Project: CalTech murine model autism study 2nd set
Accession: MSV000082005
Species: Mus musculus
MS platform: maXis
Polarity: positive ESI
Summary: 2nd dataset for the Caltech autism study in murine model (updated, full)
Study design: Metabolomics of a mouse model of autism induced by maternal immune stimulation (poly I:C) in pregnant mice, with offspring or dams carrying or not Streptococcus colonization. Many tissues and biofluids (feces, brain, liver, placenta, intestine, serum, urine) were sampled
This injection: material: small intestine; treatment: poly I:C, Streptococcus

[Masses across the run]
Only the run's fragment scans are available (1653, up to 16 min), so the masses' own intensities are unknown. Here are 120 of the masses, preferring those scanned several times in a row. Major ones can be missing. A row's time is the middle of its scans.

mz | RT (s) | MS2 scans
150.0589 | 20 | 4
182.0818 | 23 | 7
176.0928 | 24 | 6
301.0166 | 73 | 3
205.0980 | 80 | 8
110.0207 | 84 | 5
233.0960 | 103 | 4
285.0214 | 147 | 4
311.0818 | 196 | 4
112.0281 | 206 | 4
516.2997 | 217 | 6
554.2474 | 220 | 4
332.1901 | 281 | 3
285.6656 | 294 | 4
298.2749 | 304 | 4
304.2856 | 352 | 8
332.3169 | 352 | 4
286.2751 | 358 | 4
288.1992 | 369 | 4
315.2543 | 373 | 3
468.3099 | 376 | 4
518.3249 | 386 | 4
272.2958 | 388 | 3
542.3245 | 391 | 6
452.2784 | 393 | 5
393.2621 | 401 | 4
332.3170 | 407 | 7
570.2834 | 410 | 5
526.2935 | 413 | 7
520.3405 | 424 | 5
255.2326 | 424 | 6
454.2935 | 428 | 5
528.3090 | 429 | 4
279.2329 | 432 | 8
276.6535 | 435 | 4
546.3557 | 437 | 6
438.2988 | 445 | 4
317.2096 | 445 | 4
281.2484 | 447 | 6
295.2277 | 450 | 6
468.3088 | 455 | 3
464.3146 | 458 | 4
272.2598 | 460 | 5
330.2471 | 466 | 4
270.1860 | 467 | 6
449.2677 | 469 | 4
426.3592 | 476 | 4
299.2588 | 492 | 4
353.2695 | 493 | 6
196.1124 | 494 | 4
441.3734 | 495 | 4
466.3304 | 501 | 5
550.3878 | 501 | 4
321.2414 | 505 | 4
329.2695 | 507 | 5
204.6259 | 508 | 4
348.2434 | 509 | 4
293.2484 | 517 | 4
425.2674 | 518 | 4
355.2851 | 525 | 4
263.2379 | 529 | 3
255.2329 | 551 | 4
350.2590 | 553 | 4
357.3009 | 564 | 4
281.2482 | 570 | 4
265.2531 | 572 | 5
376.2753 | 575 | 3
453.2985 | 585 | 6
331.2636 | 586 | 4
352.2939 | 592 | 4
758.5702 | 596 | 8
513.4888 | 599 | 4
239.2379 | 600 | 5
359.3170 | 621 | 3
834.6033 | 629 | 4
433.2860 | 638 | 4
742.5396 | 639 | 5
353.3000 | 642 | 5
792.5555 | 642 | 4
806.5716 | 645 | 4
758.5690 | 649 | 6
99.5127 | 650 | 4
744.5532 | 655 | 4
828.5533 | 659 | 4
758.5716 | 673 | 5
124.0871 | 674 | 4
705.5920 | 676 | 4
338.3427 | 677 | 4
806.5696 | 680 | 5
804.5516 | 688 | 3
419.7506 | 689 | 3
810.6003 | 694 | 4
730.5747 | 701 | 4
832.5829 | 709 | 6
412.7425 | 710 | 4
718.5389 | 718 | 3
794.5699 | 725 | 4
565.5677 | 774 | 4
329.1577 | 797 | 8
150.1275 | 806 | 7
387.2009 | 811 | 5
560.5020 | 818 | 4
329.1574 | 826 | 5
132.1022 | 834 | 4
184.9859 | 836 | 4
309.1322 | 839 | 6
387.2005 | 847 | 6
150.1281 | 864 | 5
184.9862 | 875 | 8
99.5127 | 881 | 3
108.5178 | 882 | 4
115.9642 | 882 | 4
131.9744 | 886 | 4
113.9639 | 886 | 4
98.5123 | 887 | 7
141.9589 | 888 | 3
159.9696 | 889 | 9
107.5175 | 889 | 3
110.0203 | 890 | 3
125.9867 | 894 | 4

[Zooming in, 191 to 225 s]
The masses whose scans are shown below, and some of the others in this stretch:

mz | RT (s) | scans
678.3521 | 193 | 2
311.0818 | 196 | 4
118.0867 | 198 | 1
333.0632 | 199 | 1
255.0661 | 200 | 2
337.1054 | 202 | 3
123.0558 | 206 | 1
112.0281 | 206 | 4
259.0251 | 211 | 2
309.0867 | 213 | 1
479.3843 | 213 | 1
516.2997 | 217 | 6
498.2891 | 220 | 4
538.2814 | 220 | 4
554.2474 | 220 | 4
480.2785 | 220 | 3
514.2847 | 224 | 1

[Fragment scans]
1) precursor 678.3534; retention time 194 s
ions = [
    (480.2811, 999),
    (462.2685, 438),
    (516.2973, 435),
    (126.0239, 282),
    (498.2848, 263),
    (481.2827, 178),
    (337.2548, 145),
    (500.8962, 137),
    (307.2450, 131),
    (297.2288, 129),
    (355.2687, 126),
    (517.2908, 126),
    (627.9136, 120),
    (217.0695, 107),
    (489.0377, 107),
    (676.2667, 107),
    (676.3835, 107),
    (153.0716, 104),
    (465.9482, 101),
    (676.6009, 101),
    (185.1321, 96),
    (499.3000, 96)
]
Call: Best ion formula, uncertain: C32H56NO12S+. Estimated probability 0.58.
Assigned peaks:
m/z 185.1321 C14H17+
m/z 217.0695 C13H13OS+
m/z 307.2450 C20H35S+
m/z 337.2548 C24H33O+
m/z 355.2687 C21H39O2S+
m/z 498.2848 C29H40NO6+
m/z 516.2973 C29H42NO7+
Ranked candidates for C32H55NO12S [M+H]+:
CC(CCC(=O)NCCS(=O)(=O)O)C1CCC2C3C(O)CC4CC(OC5OC(CO)C(O)C(O)C5O)CCC4(C)C3CC(O)C12C, p=0.22
none of these, p=0.78

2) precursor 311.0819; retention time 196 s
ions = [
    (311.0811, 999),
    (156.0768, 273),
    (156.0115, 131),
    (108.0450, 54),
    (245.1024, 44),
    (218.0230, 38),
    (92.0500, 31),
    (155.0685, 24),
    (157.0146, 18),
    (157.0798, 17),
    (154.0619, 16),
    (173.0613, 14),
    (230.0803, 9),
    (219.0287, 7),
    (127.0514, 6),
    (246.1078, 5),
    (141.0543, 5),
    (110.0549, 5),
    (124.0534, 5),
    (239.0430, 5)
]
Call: Level 2: Sulfadimethoxine | C12H14N4O4S | [M+H]+ | COc1cc(NS(=O)(=O)c2ccc(N)cc2)nc(OC)n1 Alternative with the same formula: Sulfadoxine (COc1ncnc(NS(=O)(=O)c2ccc(N)cc2)c1OC). Belongs to Benzenoids / Benzene and substituted derivatives.
Assigned peaks:
m/z 92.0500 C6H6N+
m/z 108.0450 C6H6NO+
m/z 127.0514 C5H7N2O2+
m/z 154.0619 C6H8N3O2+
m/z 156.0115 C6H6NO2S+
m/z 156.0768 C6H10N3O2+
m/z 218.0230 C6H8N3O4S+ loss of C6H7N
m/z 311.0811 C12H15N4O4S+ (precursor)

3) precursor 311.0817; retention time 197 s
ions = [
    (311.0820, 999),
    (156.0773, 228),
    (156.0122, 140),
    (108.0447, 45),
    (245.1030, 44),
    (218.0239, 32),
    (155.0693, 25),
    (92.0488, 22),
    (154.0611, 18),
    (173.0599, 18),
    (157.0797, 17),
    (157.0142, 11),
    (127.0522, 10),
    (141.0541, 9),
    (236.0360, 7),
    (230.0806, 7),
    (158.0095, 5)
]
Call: Sulfadimethoxine, COc1cc(NS(=O)(=O)c2ccc(N)cc2)nc(OC)n1 or a close isomer (C12H14N4O4S, [M+H]+). Estimated probability 1.00. Class: Benzene and substituted derivatives.
Assigned peaks:
m/z 92.0488 C6H6N+
m/z 108.0447 C6H6NO+
m/z 154.0611 C6H8N3O2+
m/z 155.0693 C6H9N3O2+•
m/z 156.0122 C6H6NO2S+
m/z 156.0773 C6H10N3O2+
m/z 218.0239 C6H8N3O4S+ loss of C6H7N
m/z 245.1030 C12H13N4O2+ loss of H2O2S
m/z 311.0820 C12H15N4O4S+ (precursor)
Ranked candidates for C12H14N4O4S [M+H]+:
Sulfadimethoxine, COc1cc(NS(=O)(=O)c2ccc(N)cc2)nc(OC)n1, p=0.40
sulphamoprine, COc1cc(OC)nc(NS(=O)(=O)c2ccc(N)cc2)n1, p=0.09
Sulfadoxine, COc1ncnc(NS(=O)(=O)c2ccc(N)cc2)c1OC, p=0.05
none of these, p=0.46

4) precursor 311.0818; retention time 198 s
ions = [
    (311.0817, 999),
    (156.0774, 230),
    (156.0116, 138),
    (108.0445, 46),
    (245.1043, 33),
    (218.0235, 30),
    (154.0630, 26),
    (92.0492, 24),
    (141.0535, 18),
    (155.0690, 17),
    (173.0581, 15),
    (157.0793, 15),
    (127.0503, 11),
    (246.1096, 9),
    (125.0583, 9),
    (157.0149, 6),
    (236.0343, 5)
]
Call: Sulfadimethoxine, COc1cc(NS(=O)(=O)c2ccc(N)cc2)nc(OC)n1 or a close isomer (C12H14N4O4S, [M+H]+). Estimated probability 0.99. Class: Benzene and substituted derivatives.
Assigned peaks:
m/z 92.0492 C6H6N+
m/z 108.0445 C6H6NO+
m/z 127.0503 C5H7N2O2+
m/z 154.0630 C8H10O3+•
m/z 156.0116 C6H6NO2S+
m/z 156.0774 C6H10N3O2+
m/z 218.0235 C6H8N3O4S+ loss of C6H7N
m/z 245.1043 C12H13N4O2+ loss of H2O2S
m/z 311.0817 C12H15N4O4S+ (precursor)
Ranked candidates for C12H14N4O4S [M+H]+:
Sulfadimethoxine, COc1cc(NS(=O)(=O)c2ccc(N)cc2)nc(OC)n1, p=0.39
sulphamoprine, COc1cc(OC)nc(NS(=O)(=O)c2ccc(N)cc2)n1, p=0.09
Sulfadoxine, COc1ncnc(NS(=O)(=O)c2ccc(N)cc2)c1OC, p=0.05
none of these, p=0.47

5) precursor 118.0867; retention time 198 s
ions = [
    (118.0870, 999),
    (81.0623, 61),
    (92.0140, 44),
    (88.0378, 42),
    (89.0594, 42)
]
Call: Ion formula C5H12NO2+; adduct and structure open.

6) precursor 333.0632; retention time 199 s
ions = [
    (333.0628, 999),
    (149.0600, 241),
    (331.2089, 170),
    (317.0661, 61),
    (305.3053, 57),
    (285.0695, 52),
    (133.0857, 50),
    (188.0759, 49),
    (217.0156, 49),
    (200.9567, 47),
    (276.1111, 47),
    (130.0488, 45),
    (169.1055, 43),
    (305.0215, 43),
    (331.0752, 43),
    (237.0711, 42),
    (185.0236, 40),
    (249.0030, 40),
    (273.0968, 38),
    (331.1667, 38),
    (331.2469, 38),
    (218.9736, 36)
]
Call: Comes out with scan 2, and the two masses fit one molecule, C12H14N4O4S, as [M+H]+ there and [M+Na]+ here. So this ion is probably C12H14N4NaO4S+.

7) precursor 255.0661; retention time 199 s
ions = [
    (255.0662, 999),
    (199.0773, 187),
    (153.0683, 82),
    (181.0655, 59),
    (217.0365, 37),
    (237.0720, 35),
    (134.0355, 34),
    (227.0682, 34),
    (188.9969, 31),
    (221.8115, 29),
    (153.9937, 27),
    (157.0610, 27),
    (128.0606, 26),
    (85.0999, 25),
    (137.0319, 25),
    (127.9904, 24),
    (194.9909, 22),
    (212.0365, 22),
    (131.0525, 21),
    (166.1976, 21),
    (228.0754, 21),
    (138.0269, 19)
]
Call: Ion formula C15H11O4+; adduct and structure open.

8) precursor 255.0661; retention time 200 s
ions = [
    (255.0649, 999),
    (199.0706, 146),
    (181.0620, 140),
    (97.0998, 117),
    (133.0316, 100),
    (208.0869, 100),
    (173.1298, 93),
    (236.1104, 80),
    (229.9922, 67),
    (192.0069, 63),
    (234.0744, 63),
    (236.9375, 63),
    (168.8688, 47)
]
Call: Best ion formula, uncertain: C15H11O4+. A better scan would help confirm this.

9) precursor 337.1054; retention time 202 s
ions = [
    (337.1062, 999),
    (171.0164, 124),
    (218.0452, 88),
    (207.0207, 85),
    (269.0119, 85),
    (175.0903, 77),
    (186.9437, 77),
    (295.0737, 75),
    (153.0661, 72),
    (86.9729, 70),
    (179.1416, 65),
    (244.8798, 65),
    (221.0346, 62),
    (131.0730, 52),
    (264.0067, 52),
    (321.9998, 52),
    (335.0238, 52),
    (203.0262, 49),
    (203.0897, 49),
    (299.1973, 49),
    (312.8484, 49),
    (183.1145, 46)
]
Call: Best ion formula, uncertain: C18H18NaO5+. Another ion of the same compound would help confirm this.

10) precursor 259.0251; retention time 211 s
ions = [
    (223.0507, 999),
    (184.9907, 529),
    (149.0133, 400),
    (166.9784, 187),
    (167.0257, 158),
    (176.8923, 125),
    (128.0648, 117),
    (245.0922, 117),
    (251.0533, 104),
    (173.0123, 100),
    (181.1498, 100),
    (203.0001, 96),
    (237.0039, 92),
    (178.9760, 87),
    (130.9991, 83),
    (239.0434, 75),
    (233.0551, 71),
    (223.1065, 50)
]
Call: Reads as metal adduct ion. Estimated probability 0.63.

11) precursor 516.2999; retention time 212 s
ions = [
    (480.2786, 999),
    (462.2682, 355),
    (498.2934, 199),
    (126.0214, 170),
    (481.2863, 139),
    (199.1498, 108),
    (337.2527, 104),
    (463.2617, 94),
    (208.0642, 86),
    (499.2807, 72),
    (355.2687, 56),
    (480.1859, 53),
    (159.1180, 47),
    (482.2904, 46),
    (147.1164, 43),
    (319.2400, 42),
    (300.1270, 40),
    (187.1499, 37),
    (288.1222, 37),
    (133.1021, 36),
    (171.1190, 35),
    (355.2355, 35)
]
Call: C26H45NO7S, [M+H]+: taurohyocholic acid or an isomer (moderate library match). CC(CCC(=O)NCCS(=O)(=O)O)C1CCC2C3C(O)C(O)C4CC(O)CCC4(C)C3CCC12C The isomer Taurocholic acid (CC(CCC(=O)NCCS(=O)(=O)O)C1CCC2C3C(O)CC4CC(O)CCC4(C)C3CC(O)C12C) fits about as well. Class: Lipids and lipid-like molecules > Steroids and steroid derivatives.
Assigned peaks:
m/z 337.2527 C24H33O+
m/z 355.2687 C21H39O2S+
m/z 462.2682 C26H40NO4S+ loss of 3 H2O
m/z 480.2786 C26H42NO5S+ loss of 2 H2O
m/z 481.2863 C26H43NO5S+•

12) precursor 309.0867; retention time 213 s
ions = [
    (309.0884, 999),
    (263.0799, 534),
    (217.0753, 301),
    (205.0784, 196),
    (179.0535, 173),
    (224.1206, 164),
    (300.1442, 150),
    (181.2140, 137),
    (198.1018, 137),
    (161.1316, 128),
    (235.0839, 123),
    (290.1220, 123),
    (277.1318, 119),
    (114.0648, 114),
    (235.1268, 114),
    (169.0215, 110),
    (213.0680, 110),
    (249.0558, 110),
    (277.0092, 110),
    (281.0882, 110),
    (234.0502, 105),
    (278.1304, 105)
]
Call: Best ion formula, uncertain: C17H13N2O4+.

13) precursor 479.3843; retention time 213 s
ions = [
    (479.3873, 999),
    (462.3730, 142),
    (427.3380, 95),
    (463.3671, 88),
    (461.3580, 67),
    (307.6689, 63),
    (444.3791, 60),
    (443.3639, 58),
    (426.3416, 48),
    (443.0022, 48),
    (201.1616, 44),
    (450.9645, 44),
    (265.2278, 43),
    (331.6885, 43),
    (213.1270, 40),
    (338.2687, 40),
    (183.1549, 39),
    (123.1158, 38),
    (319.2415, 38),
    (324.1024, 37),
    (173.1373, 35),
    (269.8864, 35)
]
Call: Best ion formula, uncertain: C28H51N2O4+. A better scan would help confirm this.

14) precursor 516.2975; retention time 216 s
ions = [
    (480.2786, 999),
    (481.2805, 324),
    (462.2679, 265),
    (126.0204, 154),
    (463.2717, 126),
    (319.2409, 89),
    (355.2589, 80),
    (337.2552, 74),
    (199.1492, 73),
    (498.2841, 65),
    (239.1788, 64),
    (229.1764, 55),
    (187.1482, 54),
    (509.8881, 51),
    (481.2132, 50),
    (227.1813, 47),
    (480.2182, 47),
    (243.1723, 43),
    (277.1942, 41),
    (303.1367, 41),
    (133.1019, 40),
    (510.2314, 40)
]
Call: Likely formula C26H45NO7S ([M+H]+, ion C26H46NO7S+). A better scan would help confirm this. Estimated probability 0.73.
Assigned peaks:
m/z 187.1482 C14H19+
m/z 199.1492 C15H19+
m/z 227.1813 C17H23+
m/z 462.2679 C26H40NO4S+ loss of 3 H2O
m/z 480.2786 C26H42NO5S+ loss of 2 H2O

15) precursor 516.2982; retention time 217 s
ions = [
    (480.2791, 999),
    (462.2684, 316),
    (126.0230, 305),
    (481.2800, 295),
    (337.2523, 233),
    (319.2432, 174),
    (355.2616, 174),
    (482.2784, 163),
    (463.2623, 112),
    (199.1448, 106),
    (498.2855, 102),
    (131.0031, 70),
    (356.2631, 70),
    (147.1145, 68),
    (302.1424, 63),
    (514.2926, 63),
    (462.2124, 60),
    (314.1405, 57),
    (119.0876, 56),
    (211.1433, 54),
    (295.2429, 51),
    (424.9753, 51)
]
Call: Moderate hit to taurohyocholic acid, C1CC(O)CC2C(O)C(O)C3C4CCC(C(C)CCC(=O)NCCS(=O)(=O)O)C4(C)CCC3C12C; C26H45NO7S as [M+H]+. The formula is firmer than the structure. (Lipids and lipid-like molecules / Steroids and steroid derivatives).
Assigned peaks:
m/z 126.0230 C2H8NO3S+
m/z 319.2432 C24H31+
m/z 337.2523 C24H33O+
m/z 462.2684 C26H40NO4S+ loss of 3 H2O
m/z 480.2791 C26H42NO5S+ loss of 2 H2O

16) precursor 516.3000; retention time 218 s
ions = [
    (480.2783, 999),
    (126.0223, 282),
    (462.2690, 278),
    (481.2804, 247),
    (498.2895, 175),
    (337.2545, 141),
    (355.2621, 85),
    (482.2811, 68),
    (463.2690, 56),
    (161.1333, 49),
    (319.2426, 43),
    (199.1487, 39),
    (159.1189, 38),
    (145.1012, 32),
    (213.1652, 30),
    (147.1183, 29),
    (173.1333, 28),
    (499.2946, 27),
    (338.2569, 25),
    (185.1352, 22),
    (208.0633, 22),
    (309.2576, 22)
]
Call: [M+H]+ of C26H45NO7S. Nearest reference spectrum taurohyocholic acid, CC(CCC(=O)NCCS(=O)(=O)O)C1CCC2C3C(O)C(O)C4CC(O)CCC4(C)C3CCC12C; the fit is partial, so an isomer is as likely. (Lipids and lipid-like molecules > Steroids and steroid derivatives).
Assigned peaks:
m/z 126.0223 C2H8NO3S+
m/z 319.2426 C24H31+
m/z 337.2545 C24H33O+
m/z 462.2690 C26H40NO4S+ loss of 3 H2O
m/z 480.2783 C26H42NO5S+ loss of 2 H2O
m/z 498.2895 C26H44NO6S+ loss of H2O

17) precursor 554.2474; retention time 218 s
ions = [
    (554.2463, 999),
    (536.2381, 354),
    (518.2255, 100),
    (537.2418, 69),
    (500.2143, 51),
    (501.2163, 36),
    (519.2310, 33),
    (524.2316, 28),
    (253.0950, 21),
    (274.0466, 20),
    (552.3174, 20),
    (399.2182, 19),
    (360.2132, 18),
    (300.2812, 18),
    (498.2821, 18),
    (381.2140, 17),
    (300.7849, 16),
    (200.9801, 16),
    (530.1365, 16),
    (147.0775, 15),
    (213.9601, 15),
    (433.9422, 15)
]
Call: Losses from the precursor: H2O to 536.2381, 2 H2O to 518.2255, 3 H2O to 500.2143.

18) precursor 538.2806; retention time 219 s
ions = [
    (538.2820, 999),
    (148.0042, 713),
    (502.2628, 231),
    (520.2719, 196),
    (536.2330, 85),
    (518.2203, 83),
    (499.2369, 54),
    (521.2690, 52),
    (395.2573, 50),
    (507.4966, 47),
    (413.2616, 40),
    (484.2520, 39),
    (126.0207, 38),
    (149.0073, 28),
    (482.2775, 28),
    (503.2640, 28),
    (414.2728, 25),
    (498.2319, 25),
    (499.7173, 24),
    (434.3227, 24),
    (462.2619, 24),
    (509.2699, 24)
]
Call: Elutes with scan 11, and together they fit one molecule, C26H45NO7S, as [M+H]+ there and [M+Na]+ here. That would make the ion C26H45NNaO7S+.
Assigned peaks:
m/z 520.2719 C26H43NNaO6S+ loss of H2O
m/z 538.2820 C26H45NNaO7S+ (precursor)

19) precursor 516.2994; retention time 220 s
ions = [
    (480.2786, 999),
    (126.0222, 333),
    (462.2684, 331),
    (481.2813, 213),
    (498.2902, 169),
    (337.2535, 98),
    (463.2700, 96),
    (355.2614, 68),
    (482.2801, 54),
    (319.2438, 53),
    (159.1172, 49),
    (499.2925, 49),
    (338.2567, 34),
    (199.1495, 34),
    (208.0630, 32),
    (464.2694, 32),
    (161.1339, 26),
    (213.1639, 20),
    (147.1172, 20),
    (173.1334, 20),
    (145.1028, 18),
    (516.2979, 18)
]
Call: Putatively taurohyocholic acid (C26H45NO7S, [M+H]+): CC(CCC(=O)NCCS(=O)(=O)O)C1CCC2C3C(O)C(O)C4CC(O)CCC4(C)C3CCC12C A positional isomer or stereoisomer could give the same spectrum. Class: Steroids and steroid derivatives.
Assigned peaks:
m/z 126.0222 C2H8NO3S+
m/z 319.2438 C24H31+
m/z 337.2535 C24H33O+
m/z 462.2684 C26H40NO4S+ loss of 3 H2O
m/z 464.2694 C22H42NO7S+ loss of C4H4
m/z 480.2786 C26H42NO5S+ loss of 2 H2O
m/z 498.2902 C26H44NO6S+ loss of H2O
m/z 516.2979 C26H46NO7S+ (precursor)

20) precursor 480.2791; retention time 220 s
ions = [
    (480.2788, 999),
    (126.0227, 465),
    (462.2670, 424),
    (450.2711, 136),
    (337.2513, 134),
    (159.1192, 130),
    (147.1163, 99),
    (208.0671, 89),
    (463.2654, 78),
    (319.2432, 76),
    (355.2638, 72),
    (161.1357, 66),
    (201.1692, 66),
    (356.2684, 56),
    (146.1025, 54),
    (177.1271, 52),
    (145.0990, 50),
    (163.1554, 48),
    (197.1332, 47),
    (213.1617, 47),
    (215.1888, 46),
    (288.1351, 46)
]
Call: Elutes with scan 19, and together they fit one molecule, C26H45NO7S, as [M+H]+ there and [M+H-2H2O]+ here. That would make the ion C26H42NO5S+.
Assigned peaks:
m/z 126.0227 C2H8NO3S+
m/z 161.1357 C9H21S+
m/z 177.1271 C12H17O+
m/z 197.1332 C15H17+
m/z 319.2432 C24H31+
m/z 355.2638 C24H35O2+
m/z 450.2711 C25H40NO4S+ loss of CH2O
m/z 462.2670 C26H40NO4S+ loss of H2O
m/z 480.2788 C26H42NO5S+ (precursor)

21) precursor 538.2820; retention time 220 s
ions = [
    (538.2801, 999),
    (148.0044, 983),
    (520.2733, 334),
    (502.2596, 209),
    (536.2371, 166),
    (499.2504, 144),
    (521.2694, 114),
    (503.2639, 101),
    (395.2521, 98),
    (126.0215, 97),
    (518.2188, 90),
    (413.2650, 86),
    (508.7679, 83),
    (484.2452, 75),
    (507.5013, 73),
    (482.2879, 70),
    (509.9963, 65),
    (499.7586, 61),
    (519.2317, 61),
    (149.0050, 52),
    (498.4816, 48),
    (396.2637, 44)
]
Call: Appears at about the same time as scan 19, and together they fit one molecule, C26H45NO7S, as [M+H]+ there and [M+Na]+ here. The ion is then C26H45NNaO7S+.
Assigned peaks:
m/z 126.0215 C2H8NO3S+
m/z 148.0044 C2H7NNaO3S+
m/z 520.2733 C26H43NNaO6S+ loss of H2O
m/z 538.2801 C26H45NNaO7S+ (precursor)

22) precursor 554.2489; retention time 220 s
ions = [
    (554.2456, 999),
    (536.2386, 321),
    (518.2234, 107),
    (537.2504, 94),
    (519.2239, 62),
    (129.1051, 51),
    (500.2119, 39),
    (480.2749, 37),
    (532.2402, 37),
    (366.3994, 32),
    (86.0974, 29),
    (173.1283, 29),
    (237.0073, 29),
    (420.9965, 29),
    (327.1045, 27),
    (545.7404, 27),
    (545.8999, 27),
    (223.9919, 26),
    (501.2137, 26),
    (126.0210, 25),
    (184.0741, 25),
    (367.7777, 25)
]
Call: Losses from the precursor: H2O to 536.2386. Small ions: 86.0974 C5H12N+. Candidate ion formulas, none certain: C30H37FN3O4S+, score 0.10.

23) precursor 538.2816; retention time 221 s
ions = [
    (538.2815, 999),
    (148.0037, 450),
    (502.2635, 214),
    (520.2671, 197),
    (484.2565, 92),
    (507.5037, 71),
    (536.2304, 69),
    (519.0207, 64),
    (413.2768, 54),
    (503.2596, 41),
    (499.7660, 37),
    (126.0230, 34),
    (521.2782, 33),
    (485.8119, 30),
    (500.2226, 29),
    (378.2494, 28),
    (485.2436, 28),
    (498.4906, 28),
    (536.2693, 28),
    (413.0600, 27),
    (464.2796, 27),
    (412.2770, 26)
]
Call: Comes out with scan 19, and together they fit one molecule, C26H45NO7S, as [M+H]+ there and [M+Na]+ here. Without that clue: [M+Na]+ of C26H45NO7S; a weak lead is Taurocholic acid, CC(CCC(=O)NCCS(=O)(=O)O)C1CCC2C3C(O)CC4CC(O)CCC4(C)C3CC(O)C12C or something close to it. Estimated probability 0.56. Class: Steroids and steroid derivatives.
Assigned peaks:
m/z 126.0230 C2H8NO3S+
m/z 464.2796 C24H43NNaO4S+ loss of C2H2O3
m/z 538.2815 C26H45NNaO7S+ (precursor)

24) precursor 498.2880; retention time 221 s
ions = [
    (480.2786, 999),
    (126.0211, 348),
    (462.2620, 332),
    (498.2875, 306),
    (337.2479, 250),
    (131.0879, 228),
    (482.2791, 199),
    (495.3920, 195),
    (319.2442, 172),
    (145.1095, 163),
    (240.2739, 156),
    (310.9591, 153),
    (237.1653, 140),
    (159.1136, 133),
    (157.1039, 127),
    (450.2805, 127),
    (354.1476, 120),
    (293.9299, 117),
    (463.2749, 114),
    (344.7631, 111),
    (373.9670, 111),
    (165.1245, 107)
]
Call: Elutes with scan 19, and the two masses fit one molecule, C26H45NO7S, as [M+H]+ there and [M+H-H2O]+ here. That would make the ion C26H44NO6S+.

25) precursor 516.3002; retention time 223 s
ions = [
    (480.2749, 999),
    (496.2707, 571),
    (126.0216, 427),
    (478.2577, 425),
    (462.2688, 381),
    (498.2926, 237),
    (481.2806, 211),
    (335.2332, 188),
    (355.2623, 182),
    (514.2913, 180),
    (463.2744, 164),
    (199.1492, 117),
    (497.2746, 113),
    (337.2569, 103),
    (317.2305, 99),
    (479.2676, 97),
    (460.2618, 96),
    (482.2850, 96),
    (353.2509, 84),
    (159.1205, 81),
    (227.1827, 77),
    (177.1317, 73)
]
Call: Ion formula C26H46NO7S+; adduct and structure open. A better scan would help confirm this.

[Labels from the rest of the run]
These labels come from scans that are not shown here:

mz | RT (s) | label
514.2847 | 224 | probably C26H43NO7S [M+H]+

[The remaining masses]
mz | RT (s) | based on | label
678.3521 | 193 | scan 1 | tentatively C32H56NO12S+
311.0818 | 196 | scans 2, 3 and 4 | putatively Sulfadimethoxine or an isomer, C12H14N4O4S [M+H]+, often an added standard
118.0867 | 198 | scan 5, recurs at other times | probably C5H12NO2+ (perhaps background, or a peak's tail)
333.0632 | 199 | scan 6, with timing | probably [M+Na]+ of the molecule that gives 311.0818 (putatively Sulfadimethoxine or an isomer), often an added standard
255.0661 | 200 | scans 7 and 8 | probably C15H11O4+
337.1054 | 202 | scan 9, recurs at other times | tentatively C18H18NaO5+ (perhaps background, or a peak's tail)
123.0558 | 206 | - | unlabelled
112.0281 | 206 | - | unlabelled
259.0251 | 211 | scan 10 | probably a metal adduct ion
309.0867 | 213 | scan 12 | tentatively C17H13N2O4+
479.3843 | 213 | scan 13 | tentatively C28H51N2O4+
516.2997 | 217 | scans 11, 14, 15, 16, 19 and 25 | putatively taurohyocholic acid, C26H45NO7S [M+H]+
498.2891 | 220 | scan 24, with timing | probably [M+H-H2O]+ of the molecule that gives 516.2997 (putatively taurohyocholic acid)
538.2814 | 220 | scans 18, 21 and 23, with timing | tentatively Taurocholic acid or an isomer, C26H45NO7S [M+Na]+, though it may just be [M+Na]+ of the molecule that gives 516.2997 (putatively taurohyocholic acid)
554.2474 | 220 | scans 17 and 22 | unlabelled
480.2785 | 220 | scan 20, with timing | probably [M+H-2H2O]+ of the molecule that gives 516.2997 (putatively taurohyocholic acid)

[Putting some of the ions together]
- At 196 s, 2 masses probably come from one molecule, putatively Sulfadimethoxine or an isomer (C12H14N4O4S), often an added standard: 311.0818 [M+H]+ and 333.0632 [M+Na]+.
- At 217 s, 3 masses probably come from one molecule, putatively taurohyocholic acid (C26H45NO7S): 516.2997 [M+H]+, 498.2891 [M+H-H2O]+ and 480.2785 [M+H-2H2O]+.